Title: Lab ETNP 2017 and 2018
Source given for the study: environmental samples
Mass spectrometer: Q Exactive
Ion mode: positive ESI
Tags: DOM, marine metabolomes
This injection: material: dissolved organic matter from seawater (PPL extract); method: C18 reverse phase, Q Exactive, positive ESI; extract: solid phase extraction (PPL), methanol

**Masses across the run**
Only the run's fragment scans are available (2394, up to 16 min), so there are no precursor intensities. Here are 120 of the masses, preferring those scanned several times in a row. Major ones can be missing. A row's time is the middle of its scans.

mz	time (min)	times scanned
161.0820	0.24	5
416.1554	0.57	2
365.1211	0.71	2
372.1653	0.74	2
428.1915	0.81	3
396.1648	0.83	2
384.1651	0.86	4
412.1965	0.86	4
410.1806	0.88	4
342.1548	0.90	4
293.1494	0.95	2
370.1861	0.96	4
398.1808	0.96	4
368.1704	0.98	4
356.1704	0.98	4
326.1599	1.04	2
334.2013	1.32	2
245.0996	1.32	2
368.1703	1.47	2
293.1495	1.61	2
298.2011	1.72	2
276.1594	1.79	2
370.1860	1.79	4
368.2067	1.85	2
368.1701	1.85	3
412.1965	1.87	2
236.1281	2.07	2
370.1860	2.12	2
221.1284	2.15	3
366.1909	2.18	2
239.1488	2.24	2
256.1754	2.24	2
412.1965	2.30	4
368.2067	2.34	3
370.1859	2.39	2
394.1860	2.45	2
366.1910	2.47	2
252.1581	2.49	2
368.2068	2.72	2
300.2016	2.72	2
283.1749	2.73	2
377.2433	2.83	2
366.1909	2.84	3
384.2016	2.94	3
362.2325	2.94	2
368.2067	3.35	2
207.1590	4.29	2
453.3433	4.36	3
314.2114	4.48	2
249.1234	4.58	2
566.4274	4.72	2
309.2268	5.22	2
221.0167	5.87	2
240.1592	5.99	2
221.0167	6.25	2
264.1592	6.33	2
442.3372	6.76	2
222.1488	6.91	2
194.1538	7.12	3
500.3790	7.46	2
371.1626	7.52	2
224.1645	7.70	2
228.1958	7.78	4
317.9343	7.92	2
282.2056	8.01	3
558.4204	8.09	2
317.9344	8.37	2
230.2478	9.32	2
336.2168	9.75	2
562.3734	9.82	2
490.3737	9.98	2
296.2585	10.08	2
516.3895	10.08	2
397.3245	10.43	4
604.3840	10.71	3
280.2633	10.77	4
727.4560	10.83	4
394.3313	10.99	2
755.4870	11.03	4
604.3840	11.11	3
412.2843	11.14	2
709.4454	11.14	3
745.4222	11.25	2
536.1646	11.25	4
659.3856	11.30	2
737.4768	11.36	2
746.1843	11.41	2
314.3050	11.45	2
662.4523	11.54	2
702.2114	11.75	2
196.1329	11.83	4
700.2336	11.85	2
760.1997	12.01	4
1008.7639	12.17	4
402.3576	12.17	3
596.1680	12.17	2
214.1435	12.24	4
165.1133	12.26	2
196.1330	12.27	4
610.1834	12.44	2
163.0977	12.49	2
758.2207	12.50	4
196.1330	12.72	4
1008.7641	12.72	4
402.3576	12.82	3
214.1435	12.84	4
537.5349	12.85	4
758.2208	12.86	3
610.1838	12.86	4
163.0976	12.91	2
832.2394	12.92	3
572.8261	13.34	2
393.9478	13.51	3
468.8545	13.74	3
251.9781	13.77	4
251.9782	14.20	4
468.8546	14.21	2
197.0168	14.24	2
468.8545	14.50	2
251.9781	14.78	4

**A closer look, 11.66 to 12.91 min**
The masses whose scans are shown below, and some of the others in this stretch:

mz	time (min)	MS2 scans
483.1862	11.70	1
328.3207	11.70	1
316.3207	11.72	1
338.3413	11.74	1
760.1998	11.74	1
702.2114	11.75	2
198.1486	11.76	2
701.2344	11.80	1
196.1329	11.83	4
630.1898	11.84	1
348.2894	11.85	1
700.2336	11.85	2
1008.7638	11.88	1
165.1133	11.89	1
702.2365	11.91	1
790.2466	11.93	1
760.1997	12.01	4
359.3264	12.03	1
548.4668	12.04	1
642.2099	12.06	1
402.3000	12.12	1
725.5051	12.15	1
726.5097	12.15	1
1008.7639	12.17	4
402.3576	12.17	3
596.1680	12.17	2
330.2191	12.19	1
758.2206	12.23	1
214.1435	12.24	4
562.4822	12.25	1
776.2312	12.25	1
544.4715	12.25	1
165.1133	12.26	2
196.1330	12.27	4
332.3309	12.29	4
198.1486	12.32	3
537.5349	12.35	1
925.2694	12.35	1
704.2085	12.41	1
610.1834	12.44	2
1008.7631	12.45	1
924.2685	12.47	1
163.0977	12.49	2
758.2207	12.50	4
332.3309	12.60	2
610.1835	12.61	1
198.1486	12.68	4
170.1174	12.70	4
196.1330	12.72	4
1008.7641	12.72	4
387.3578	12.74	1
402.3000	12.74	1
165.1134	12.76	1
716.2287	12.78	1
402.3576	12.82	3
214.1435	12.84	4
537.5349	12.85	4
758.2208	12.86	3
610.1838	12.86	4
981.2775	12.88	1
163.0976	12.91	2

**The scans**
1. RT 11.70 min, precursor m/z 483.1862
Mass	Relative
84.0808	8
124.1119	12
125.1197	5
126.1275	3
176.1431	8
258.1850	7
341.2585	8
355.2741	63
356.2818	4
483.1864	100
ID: Low-mass fragments fit 126.1275 C8H16N+, 124.1119 C8H14N+, 84.0808 C5H10N+. No confident formula. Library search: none.

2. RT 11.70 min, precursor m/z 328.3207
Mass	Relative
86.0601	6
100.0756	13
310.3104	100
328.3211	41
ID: Likely formula C20H41NO2 ([M+H]+, ion C20H42NO2+). Estimated probability 0.96.
Assigned peaks:
- 328.3211 C20H42NO2+ precursor
- 310.3104 C20H40NO+ (loss of H2O)
- 100.0756 C5H10NO+
- 86.0601 C4H8NO+

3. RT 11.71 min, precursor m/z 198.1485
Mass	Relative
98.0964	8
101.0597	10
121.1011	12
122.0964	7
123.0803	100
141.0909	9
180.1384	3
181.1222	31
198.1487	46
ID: The ion is C11H20NO2+. Estimated probability 1.00.
Assigned peaks:
- 198.1487 C11H20NO2+ precursor
- 181.1222 C11H17O2+ (loss of NH3)
- 141.0909 C8H13O2+ (loss of C3H7N)
- 123.0803 C8H11O+ (loss of C3H9NO)
- 122.0964 C8H12N+ (loss of C3H8O2)
- 121.1011 C9H13+ (loss of C2H7NO2)
- 101.0597 C5H9O2+ (loss of C6H11N)
- 98.0964 C6H12N+

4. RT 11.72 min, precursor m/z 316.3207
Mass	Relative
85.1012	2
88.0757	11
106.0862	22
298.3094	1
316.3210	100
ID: The ion is C19H42NO2+. Estimated probability 1.00.
Assigned peaks:
- 316.3210 C19H42NO2+ precursor
- 298.3094 C19H40NO+ (loss of H2O)
- 85.1012 C6H13+

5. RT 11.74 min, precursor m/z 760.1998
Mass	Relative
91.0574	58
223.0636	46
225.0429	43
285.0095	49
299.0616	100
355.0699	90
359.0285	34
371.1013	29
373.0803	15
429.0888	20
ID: Reads as siloxane background ion. Estimated probability 0.95.

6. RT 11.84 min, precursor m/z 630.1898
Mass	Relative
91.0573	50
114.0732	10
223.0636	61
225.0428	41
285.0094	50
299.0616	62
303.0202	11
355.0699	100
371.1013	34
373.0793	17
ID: Reads as siloxane background ion. Estimated probability 0.95.

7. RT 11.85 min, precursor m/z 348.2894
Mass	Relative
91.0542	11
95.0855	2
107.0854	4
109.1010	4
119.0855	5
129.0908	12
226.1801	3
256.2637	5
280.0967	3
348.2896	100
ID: The ion is C22H38NO2+. Estimated probability 0.91.
Assigned peaks:
- 348.2896 C22H38NO2+ precursor
- 256.2637 C16H34NO+ (loss of C6H4O)
- 226.1801 C13H24NO2+
- 129.0908 C7H13O2+
- 119.0855 C9H11+
- 109.1010 C8H13+
- 107.0854 C8H11+
- 95.0855 C7H11+
- 91.0542 C7H7+

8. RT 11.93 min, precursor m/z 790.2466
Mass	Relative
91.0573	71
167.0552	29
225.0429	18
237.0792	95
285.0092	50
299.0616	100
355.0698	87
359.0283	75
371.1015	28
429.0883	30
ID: Reads as siloxane background ion. Estimated probability 0.95.

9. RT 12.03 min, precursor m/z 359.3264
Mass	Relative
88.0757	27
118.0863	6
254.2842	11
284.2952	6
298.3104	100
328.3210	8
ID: Tentative composition C20H43N2O3+. Estimated probability 0.80.
Assigned peaks:
- 298.3104 C19H40NO+ (loss of CH3NO2)
- 284.2952 C18H38NO+ (loss of C2H5NO2)
- 254.2842 C17H36N+
- 118.0863 C5H12NO2+
- 88.0757 C4H10NO+

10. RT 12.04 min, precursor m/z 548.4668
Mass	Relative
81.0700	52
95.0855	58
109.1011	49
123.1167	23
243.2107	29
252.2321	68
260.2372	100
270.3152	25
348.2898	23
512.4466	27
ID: A weak lead: Cer 34:4;O3, C34H61NO4, [M+H]+. Estimated probability 0.82.
Assigned peaks:
- 512.4466 C34H58NO2+ (loss of 2 H2O)
- 348.2898 C22H38NO2+
- 270.3152 C18H40N+
- 260.2372 C18H30N+
- 252.2321 C16H30NO+
- 243.2107 C18H27+
- 123.1167 C9H15+
- 109.1011 C8H13+
- 95.0855 C7H11+
- 81.0700 C6H9+

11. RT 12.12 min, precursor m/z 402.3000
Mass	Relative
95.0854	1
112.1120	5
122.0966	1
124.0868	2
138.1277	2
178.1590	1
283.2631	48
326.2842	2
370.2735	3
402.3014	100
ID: Tentative composition C25H40NO3+. Estimated probability 0.67.
Assigned peaks:
- 402.3014 C25H40NO3+ precursor
- 370.2735 C24H36NO2+ (loss of CH4O)
- 326.2842 C23H36N+ (loss of C2H4O3)
- 283.2631 C18H35O2+
- 112.1120 C7H14N+

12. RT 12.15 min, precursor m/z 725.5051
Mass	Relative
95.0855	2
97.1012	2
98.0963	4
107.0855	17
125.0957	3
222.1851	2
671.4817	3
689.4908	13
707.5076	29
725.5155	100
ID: Low-mass fragments fit 125.0957 C8H13O+, 107.0855 C8H11+, 98.0963 C6H12N+, 97.1012 C7H13+, 95.0855 C7H11+. No confident formula. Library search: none.

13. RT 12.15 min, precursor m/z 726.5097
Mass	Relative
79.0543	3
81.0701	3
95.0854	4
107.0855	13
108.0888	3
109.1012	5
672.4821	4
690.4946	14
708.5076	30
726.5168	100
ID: Low-mass fragments fit 109.1012 C8H13+, 107.0855 C8H11+, 95.0854 C7H11+, 81.0701 C6H9+, 79.0543 C6H7+. No confident formula. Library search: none.

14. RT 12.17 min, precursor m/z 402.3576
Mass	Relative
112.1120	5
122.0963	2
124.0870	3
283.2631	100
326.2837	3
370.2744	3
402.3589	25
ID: Tentative composition C23H48NO4+. Estimated probability 0.81.
Assigned peaks:
- 402.3589 C23H48NO4+ precursor
- 283.2631 C18H35O2+
- 112.1120 C7H14N+

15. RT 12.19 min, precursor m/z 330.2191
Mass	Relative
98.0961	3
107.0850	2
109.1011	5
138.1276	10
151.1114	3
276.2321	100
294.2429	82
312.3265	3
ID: Losses from the precursor: HCl to 294.2429. Low-mass fragments fit 138.1276 C9H16N+, 109.1011 C8H13+. No confident formula. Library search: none.

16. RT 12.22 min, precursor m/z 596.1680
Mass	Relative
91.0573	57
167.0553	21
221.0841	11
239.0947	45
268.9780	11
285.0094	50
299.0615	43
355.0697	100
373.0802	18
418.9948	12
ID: Reads as siloxane background ion. Estimated probability 0.95.

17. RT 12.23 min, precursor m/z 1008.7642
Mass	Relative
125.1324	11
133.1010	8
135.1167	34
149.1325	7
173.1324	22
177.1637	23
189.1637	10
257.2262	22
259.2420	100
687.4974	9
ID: Low-mass fragments fit 173.1324 C13H17+, 149.1325 C11H17+, 135.1167 C10H15+, 133.1010 C10H13+, 125.1324 C9H17+. No confident formula. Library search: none.

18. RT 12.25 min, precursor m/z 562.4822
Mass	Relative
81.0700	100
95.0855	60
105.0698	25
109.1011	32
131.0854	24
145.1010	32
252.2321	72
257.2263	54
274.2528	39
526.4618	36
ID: A weak lead: Cer 35:4;O3, C35H63NO4, [M+H]+. Estimated probability 0.60.
Assigned peaks:
- 526.4618 C35H60NO2+ (loss of 2 H2O)
- 274.2528 C19H32N+
- 257.2263 C19H29+
- 252.2321 C16H30NO+
- 145.1010 C11H13+
- 131.0854 C10H11+
- 109.1011 C8H13+
- 105.0698 C8H9+
- 95.0855 C7H11+
- 81.0700 C6H9+

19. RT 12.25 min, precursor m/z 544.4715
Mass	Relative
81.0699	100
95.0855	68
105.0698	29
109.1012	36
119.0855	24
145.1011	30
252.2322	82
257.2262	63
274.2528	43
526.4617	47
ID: Appears at about the same time as scan 18, and the two masses fit one molecule, C35H63NO4, as [M+H]+ there and [M+H-H2O]+ here. That would make the ion C35H62NO3+.
Assigned peaks:
- 526.4617 C35H60NO2+ (loss of H2O)
- 274.2528 C19H32N+
- 257.2262 C19H29+
- 252.2322 C16H30NO+
- 145.1011 C11H13+
- 119.0855 C9H11+
- 109.1012 C8H13+
- 105.0698 C8H9+
- 95.0855 C7H11+
- 81.0699 C6H9+

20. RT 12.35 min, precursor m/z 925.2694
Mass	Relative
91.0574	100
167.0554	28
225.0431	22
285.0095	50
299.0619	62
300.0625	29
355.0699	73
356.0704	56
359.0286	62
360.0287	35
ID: Reads as siloxane background ion. Estimated probability 0.95.

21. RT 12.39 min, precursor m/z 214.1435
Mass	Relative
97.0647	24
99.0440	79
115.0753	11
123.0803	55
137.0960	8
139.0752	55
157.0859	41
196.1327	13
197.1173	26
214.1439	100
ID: The ion is C11H20NO3+. Estimated probability 0.99.
Assigned peaks:
- 214.1439 C11H20NO3+ precursor
- 197.1173 C11H17O3+ (loss of NH3)
- 196.1327 C11H18NO2+ (loss of H2O)
- 157.0859 C8H13O3+ (loss of C3H7N)
- 139.0752 C8H11O2+ (loss of C3H9NO)
- 137.0960 C9H13O+ (loss of C2H7NO2)
- 123.0803 C8H11O+ (loss of C3H9NO2)
- 115.0753 C6H11O2+ (loss of C5H9NO)
- 99.0440 C5H7O2+
- 97.0647 C6H9O+

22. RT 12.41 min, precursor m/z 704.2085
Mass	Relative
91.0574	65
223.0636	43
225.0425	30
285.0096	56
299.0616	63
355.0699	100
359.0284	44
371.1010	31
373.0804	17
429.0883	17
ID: Reads as siloxane background ion. Estimated probability 0.95.

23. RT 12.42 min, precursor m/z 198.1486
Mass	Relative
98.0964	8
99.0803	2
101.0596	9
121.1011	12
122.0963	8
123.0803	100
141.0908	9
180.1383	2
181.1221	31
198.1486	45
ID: The ion is C11H20NO2+. Estimated probability 1.00.
Assigned peaks:
- 198.1486 C11H20NO2+ precursor
- 181.1221 C11H17O2+ (loss of NH3)
- 141.0908 C8H13O2+ (loss of C3H7N)
- 123.0803 C8H11O+ (loss of C3H9NO)
- 122.0963 C8H12N+ (loss of C3H8O2)
- 121.1011 C9H13+ (loss of C2H7NO2)
- 101.0596 C5H9O2+ (loss of C6H11N)
- 98.0964 C6H12N+

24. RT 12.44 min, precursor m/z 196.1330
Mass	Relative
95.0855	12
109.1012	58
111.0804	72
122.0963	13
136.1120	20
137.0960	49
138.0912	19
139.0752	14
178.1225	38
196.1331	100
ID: The ion is C11H18NO2+. Estimated probability 0.98.
Assigned peaks:
- 196.1331 C11H18NO2+ precursor
- 178.1225 C11H16NO+ (loss of H2O)
- 139.0752 C8H11O2+ (loss of C3H7N)
- 138.0912 C8H12NO+ (loss of C3H6O)
- 137.0960 C9H13O+ (loss of C2H5NO)
- 136.1120 C9H14N+ (loss of C2H4O2)
- 122.0963 C8H12N+ (loss of C3H6O2)
- 111.0804 C7H11O+ (loss of C4H7NO)
- 109.1012 C8H13+ (loss of C3H5NO2)
- 95.0855 C7H11+

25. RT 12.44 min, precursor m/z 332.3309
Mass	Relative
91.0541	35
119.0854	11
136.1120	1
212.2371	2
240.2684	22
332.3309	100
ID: The ion is C23H42N+. Estimated probability 1.00. Class: Benzene and substituted derivatives.
Assigned peaks:
- 332.3309 C23H42N+ precursor
- 240.2684 C16H34N+ (loss of C7H8)
- 212.2371 C14H30N+
- 119.0854 C9H11+
- 91.0541 C7H7+

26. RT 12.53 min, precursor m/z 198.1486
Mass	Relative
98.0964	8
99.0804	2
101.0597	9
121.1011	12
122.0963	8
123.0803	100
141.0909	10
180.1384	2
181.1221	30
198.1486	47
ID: The ion is C11H20NO2+. Estimated probability 1.00.
Assigned peaks:
- 198.1486 C11H20NO2+ precursor
- 181.1221 C11H17O2+ (loss of NH3)
- 141.0909 C8H13O2+ (loss of C3H7N)
- 123.0803 C8H11O+ (loss of C3H9NO)
- 122.0963 C8H12N+ (loss of C3H8O2)
- 121.1011 C9H13+ (loss of C2H7NO2)
- 101.0597 C5H9O2+ (loss of C6H11N)
- 98.0964 C6H12N+

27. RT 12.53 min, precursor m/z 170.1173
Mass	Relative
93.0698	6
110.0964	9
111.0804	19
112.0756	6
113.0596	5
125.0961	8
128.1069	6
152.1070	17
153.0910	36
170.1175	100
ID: Likely formula C9H15NO2 ([M+H]+, ion C9H16NO2+). Estimated probability 0.86.
Assigned peaks:
- 170.1175 C9H16NO2+ precursor
- 153.0910 C9H13O2+ (loss of NH3)
- 152.1070 C9H14NO+ (loss of H2O)
- 128.1069 C7H14NO+ (loss of C2H2O)
- 125.0961 C8H13O+ (loss of CH3NO)
- 113.0596 C6H9O2+ (loss of C3H7N)
- 112.0756 C6H10NO+ (loss of C3H6O)
- 111.0804 C7H11O+ (loss of C2H5NO)
- 110.0964 C7H12N+ (loss of C2H4O2)
- 93.0698 C7H9+ (loss of C2H7NO2)

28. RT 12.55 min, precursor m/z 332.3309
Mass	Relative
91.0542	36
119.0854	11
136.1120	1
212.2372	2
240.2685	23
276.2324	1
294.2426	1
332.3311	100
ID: The ion is C23H42N+. Estimated probability 1.00. Class: Benzene and substituted derivatives.
Assigned peaks:
- 332.3311 C23H42N+ precursor
- 240.2685 C16H34N+ (loss of C7H8)
- 212.2372 C14H30N+
- 119.0854 C9H11+
- 91.0542 C7H7+

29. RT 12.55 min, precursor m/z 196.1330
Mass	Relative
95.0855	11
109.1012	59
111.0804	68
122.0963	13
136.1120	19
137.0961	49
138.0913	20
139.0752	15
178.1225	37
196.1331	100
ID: The ion is C11H18NO2+. Estimated probability 0.98.
Assigned peaks:
- 196.1331 C11H18NO2+ precursor
- 178.1225 C11H16NO+ (loss of H2O)
- 139.0752 C8H11O2+ (loss of C3H7N)
- 138.0913 C8H12NO+ (loss of C3H6O)
- 137.0961 C9H13O+ (loss of C2H5NO)
- 136.1120 C9H14N+ (loss of C2H4O2)
- 122.0963 C8H12N+ (loss of C3H6O2)
- 111.0804 C7H11O+ (loss of C4H7NO)
- 109.1012 C8H13+ (loss of C3H5NO2)
- 95.0855 C7H11+

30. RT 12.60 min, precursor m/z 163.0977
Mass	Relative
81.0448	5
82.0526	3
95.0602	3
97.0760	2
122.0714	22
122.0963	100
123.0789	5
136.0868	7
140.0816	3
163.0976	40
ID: Tentative composition C8H11N4+. Much of the strong signal is not assigned to this ion.

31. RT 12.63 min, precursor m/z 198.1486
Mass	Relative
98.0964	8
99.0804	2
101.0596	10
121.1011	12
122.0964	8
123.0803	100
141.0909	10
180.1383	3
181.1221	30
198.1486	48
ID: The ion is C11H20NO2+. Estimated probability 1.00.
Assigned peaks:
- 198.1486 C11H20NO2+ precursor
- 181.1221 C11H17O2+ (loss of NH3)
- 141.0909 C8H13O2+ (loss of C3H7N)
- 123.0803 C8H11O+ (loss of C3H9NO)
- 122.0964 C8H12N+ (loss of C3H8O2)
- 121.1011 C9H13+ (loss of C2H7NO2)
- 101.0596 C5H9O2+ (loss of C6H11N)
- 98.0964 C6H12N+

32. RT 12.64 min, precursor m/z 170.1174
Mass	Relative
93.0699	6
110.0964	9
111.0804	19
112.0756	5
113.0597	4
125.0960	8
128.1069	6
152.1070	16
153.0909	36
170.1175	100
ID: Likely formula C9H15NO2 ([M+H]+, ion C9H16NO2+). Estimated probability 0.86.
Assigned peaks:
- 170.1175 C9H16NO2+ precursor
- 153.0909 C9H13O2+ (loss of NH3)
- 152.1070 C9H14NO+ (loss of H2O)
- 128.1069 C7H14NO+ (loss of C2H2O)
- 125.0960 C8H13O+ (loss of CH3NO)
- 113.0597 C6H9O2+ (loss of C3H7N)
- 112.0756 C6H10NO+ (loss of C3H6O)
- 111.0804 C7H11O+ (loss of C2H5NO)
- 110.0964 C7H12N+ (loss of C2H4O2)
- 93.0699 C7H9+ (loss of C2H7NO2)

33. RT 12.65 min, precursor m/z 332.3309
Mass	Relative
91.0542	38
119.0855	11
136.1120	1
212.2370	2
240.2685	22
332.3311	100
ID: The ion is C23H42N+. Estimated probability 1.00. Class: Benzene and substituted derivatives.
Assigned peaks:
- 332.3311 C23H42N+ precursor
- 240.2685 C16H34N+ (loss of C7H8)
- 212.2370 C14H30N+
- 119.0855 C9H11+
- 91.0542 C7H7+

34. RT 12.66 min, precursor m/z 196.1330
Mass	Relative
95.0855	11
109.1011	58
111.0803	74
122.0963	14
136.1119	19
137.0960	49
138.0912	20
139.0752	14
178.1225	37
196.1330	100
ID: The ion is C11H18NO2+. Estimated probability 0.98.
Assigned peaks:
- 196.1330 C11H18NO2+ precursor
- 178.1225 C11H16NO+ (loss of H2O)
- 139.0752 C8H11O2+ (loss of C3H7N)
- 138.0912 C8H12NO+ (loss of C3H6O)
- 137.0960 C9H13O+ (loss of C2H5NO)
- 136.1119 C9H14N+ (loss of C2H4O2)
- 122.0963 C8H12N+ (loss of C3H6O2)
- 111.0803 C7H11O+ (loss of C4H7NO)
- 109.1011 C8H13+ (loss of C3H5NO2)
- 95.0855 C7H11+

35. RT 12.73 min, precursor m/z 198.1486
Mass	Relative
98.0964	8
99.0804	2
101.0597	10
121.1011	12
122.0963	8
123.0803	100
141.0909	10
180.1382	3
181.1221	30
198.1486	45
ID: The ion is C11H20NO2+. Estimated probability 1.00.
Assigned peaks:
- 198.1486 C11H20NO2+ precursor
- 181.1221 C11H17O2+ (loss of NH3)
- 141.0909 C8H13O2+ (loss of C3H7N)
- 123.0803 C8H11O+ (loss of C3H9NO)
- 122.0963 C8H12N+ (loss of C3H8O2)
- 121.1011 C9H13+ (loss of C2H7NO2)
- 101.0597 C5H9O2+ (loss of C6H11N)
- 98.0964 C6H12N+

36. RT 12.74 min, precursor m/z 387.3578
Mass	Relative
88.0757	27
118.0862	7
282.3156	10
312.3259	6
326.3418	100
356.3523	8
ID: Tentative composition C22H47N2O3+. Estimated probability 0.73.
Assigned peaks:
- 326.3418 C21H44NO+ (loss of CH3NO2)
- 312.3259 C20H42NO+ (loss of C2H5NO2)
- 282.3156 C19H40N+
- 118.0862 C5H12NO2+
- 88.0757 C4H10NO+

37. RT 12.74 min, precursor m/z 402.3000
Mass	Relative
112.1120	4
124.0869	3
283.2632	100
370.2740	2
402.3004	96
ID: Tentative composition C25H40NO3+. Estimated probability 0.67.
Assigned peaks:
- 402.3004 C25H40NO3+ precursor
- 283.2632 C18H35O2+

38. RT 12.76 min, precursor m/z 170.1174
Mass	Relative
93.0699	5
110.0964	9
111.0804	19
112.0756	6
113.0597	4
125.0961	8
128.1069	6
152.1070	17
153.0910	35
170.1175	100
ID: Likely formula C9H15NO2 ([M+H]+, ion C9H16NO2+). Estimated probability 0.86.
Assigned peaks:
- 170.1175 C9H16NO2+ precursor
- 153.0910 C9H13O2+ (loss of NH3)
- 152.1070 C9H14NO+ (loss of H2O)
- 128.1069 C7H14NO+ (loss of C2H2O)
- 125.0961 C8H13O+ (loss of CH3NO)
- 113.0597 C6H9O2+ (loss of C3H7N)
- 112.0756 C6H10NO+ (loss of C3H6O)
- 111.0804 C7H11O+ (loss of C2H5NO)
- 110.0964 C7H12N+ (loss of C2H4O2)
- 93.0699 C7H9+ (loss of C2H7NO2)

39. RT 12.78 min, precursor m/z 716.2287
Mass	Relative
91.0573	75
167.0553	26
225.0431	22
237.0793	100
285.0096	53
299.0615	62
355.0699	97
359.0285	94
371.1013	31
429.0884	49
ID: Reads as siloxane background ion. Estimated probability 0.95.

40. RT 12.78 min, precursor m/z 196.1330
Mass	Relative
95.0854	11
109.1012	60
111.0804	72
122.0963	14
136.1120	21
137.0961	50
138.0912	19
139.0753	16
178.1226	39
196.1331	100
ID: The ion is C11H18NO2+. Estimated probability 0.98.
Assigned peaks:
- 196.1331 C11H18NO2+ precursor
- 178.1226 C11H16NO+ (loss of H2O)
- 139.0753 C8H11O2+ (loss of C3H7N)
- 138.0912 C8H12NO+ (loss of C3H6O)
- 137.0961 C9H13O+ (loss of C2H5NO)
- 136.1120 C9H14N+ (loss of C2H4O2)
- 122.0963 C8H12N+ (loss of C3H6O2)
- 111.0804 C7H11O+ (loss of C4H7NO)
- 109.1012 C8H13+ (loss of C3H5NO2)
- 95.0854 C7H11+

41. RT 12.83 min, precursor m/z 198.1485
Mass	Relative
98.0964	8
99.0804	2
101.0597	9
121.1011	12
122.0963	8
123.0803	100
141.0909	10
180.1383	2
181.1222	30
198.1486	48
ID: The ion is C11H20NO2+. Estimated probability 1.00.
Assigned peaks:
- 198.1486 C11H20NO2+ precursor
- 181.1222 C11H17O2+ (loss of NH3)
- 141.0909 C8H13O2+ (loss of C3H7N)
- 123.0803 C8H11O+ (loss of C3H9NO)
- 122.0963 C8H12N+ (loss of C3H8O2)
- 121.1011 C9H13+ (loss of C2H7NO2)
- 101.0597 C5H9O2+ (loss of C6H11N)
- 98.0964 C6H12N+

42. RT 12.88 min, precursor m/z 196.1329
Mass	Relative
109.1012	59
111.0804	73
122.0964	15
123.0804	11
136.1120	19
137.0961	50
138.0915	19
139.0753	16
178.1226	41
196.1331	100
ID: The ion is C11H18NO2+. Estimated probability 0.98.
Assigned peaks:
- 196.1331 C11H18NO2+ precursor
- 178.1226 C11H16NO+ (loss of H2O)
- 139.0753 C8H11O2+ (loss of C3H7N)
- 138.0915 C8H12NO+ (loss of C3H6O)
- 137.0961 C9H13O+ (loss of C2H5NO)
- 136.1120 C9H14N+ (loss of C2H4O2)
- 123.0804 C8H11O+ (loss of C3H7NO)
- 122.0964 C8H12N+ (loss of C3H6O2)
- 111.0804 C7H11O+ (loss of C4H7NO)
- 109.1012 C8H13+ (loss of C3H5NO2)

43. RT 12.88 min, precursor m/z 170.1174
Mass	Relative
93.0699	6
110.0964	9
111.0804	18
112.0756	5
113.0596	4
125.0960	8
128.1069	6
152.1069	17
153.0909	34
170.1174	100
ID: Likely formula C9H15NO2 ([M+H]+, ion C9H16NO2+). Estimated probability 0.86.
Assigned peaks:
- 170.1174 C9H16NO2+ precursor
- 153.0909 C9H13O2+ (loss of NH3)
- 152.1069 C9H14NO+ (loss of H2O)
- 128.1069 C7H14NO+ (loss of C2H2O)
- 125.0960 C8H13O+ (loss of CH3NO)
- 113.0596 C6H9O2+ (loss of C3H7N)
- 112.0756 C6H10NO+ (loss of C3H6O)
- 111.0804 C7H11O+ (loss of C2H5NO)
- 110.0964 C7H12N+ (loss of C2H4O2)
- 93.0699 C7H9+ (loss of C2H7NO2)

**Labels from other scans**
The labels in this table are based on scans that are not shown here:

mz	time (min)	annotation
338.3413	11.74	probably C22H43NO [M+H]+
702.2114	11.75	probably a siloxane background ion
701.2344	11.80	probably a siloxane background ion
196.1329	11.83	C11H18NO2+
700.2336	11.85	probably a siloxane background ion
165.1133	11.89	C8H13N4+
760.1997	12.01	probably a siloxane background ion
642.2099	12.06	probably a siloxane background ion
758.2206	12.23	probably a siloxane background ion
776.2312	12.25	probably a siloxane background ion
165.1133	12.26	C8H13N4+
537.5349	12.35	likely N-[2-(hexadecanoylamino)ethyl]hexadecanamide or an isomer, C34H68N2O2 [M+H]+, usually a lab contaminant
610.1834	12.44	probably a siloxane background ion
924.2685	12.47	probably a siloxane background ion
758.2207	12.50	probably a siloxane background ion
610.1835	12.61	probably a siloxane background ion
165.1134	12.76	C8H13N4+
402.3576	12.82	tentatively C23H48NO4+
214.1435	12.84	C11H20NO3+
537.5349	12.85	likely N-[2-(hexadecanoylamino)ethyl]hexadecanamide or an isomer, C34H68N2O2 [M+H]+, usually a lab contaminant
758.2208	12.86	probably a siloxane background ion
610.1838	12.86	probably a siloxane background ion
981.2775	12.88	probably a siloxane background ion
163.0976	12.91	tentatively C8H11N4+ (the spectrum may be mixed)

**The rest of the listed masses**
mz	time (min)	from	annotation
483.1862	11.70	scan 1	unassigned
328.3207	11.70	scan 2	probably C20H41NO2 [M+H]+
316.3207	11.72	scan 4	C19H42NO2+
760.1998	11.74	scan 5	probably a siloxane background ion
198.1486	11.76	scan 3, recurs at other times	C11H20NO2+ (perhaps background, or a peak's tail)
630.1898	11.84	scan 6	probably a siloxane background ion
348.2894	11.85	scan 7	C22H38NO2+
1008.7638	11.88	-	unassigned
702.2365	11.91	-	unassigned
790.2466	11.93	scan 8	probably a siloxane background ion
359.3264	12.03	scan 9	tentatively C20H43N2O3+
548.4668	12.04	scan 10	tentatively Cer 34:4;O3, C34H61NO4 [M+H]+
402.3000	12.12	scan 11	tentatively C25H40NO3+
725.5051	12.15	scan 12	unassigned
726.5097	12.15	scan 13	unassigned
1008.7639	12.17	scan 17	unassigned
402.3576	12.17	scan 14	tentatively C23H48NO4+
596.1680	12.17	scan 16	probably a siloxane background ion
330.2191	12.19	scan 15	unassigned
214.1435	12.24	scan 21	C11H20NO3+
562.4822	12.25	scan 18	tentatively Cer 35:4;O3, C35H63NO4 [M+H]+
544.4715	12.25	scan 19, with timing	probably [M+H-H2O]+ of the molecule that gives 562.4822 (tentatively Cer 35:4;O3)
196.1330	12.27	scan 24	C11H18NO2+
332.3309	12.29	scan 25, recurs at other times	C23H42N+ (perhaps background, or a peak's tail)
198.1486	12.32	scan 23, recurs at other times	C11H20NO2+ (perhaps background, or a peak's tail)
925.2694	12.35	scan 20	probably a siloxane background ion
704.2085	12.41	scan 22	probably a siloxane background ion
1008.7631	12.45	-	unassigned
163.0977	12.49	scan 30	tentatively C8H11N4+ (the spectrum may be mixed)
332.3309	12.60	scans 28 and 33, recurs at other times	C23H42N+ (perhaps background, or a peak's tail)
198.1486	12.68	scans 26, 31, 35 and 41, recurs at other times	C11H20NO2+ (perhaps background, or a peak's tail)
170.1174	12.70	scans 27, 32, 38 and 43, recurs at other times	probably C9H15NO2 [M+H]+ (perhaps background, or a peak's tail)
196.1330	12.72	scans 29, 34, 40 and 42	C11H18NO2+
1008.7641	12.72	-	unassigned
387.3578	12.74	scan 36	tentatively C22H47N2O3+
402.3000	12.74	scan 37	tentatively C25H40NO3+
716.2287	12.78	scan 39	probably a siloxane background ion

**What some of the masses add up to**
- At 12.25 min, 2 masses probably come from one molecule, tentatively Cer 35:4;O3 (C35H63NO4): 562.4822 [M+H]+ and 544.4715 [M+H-H2O]+.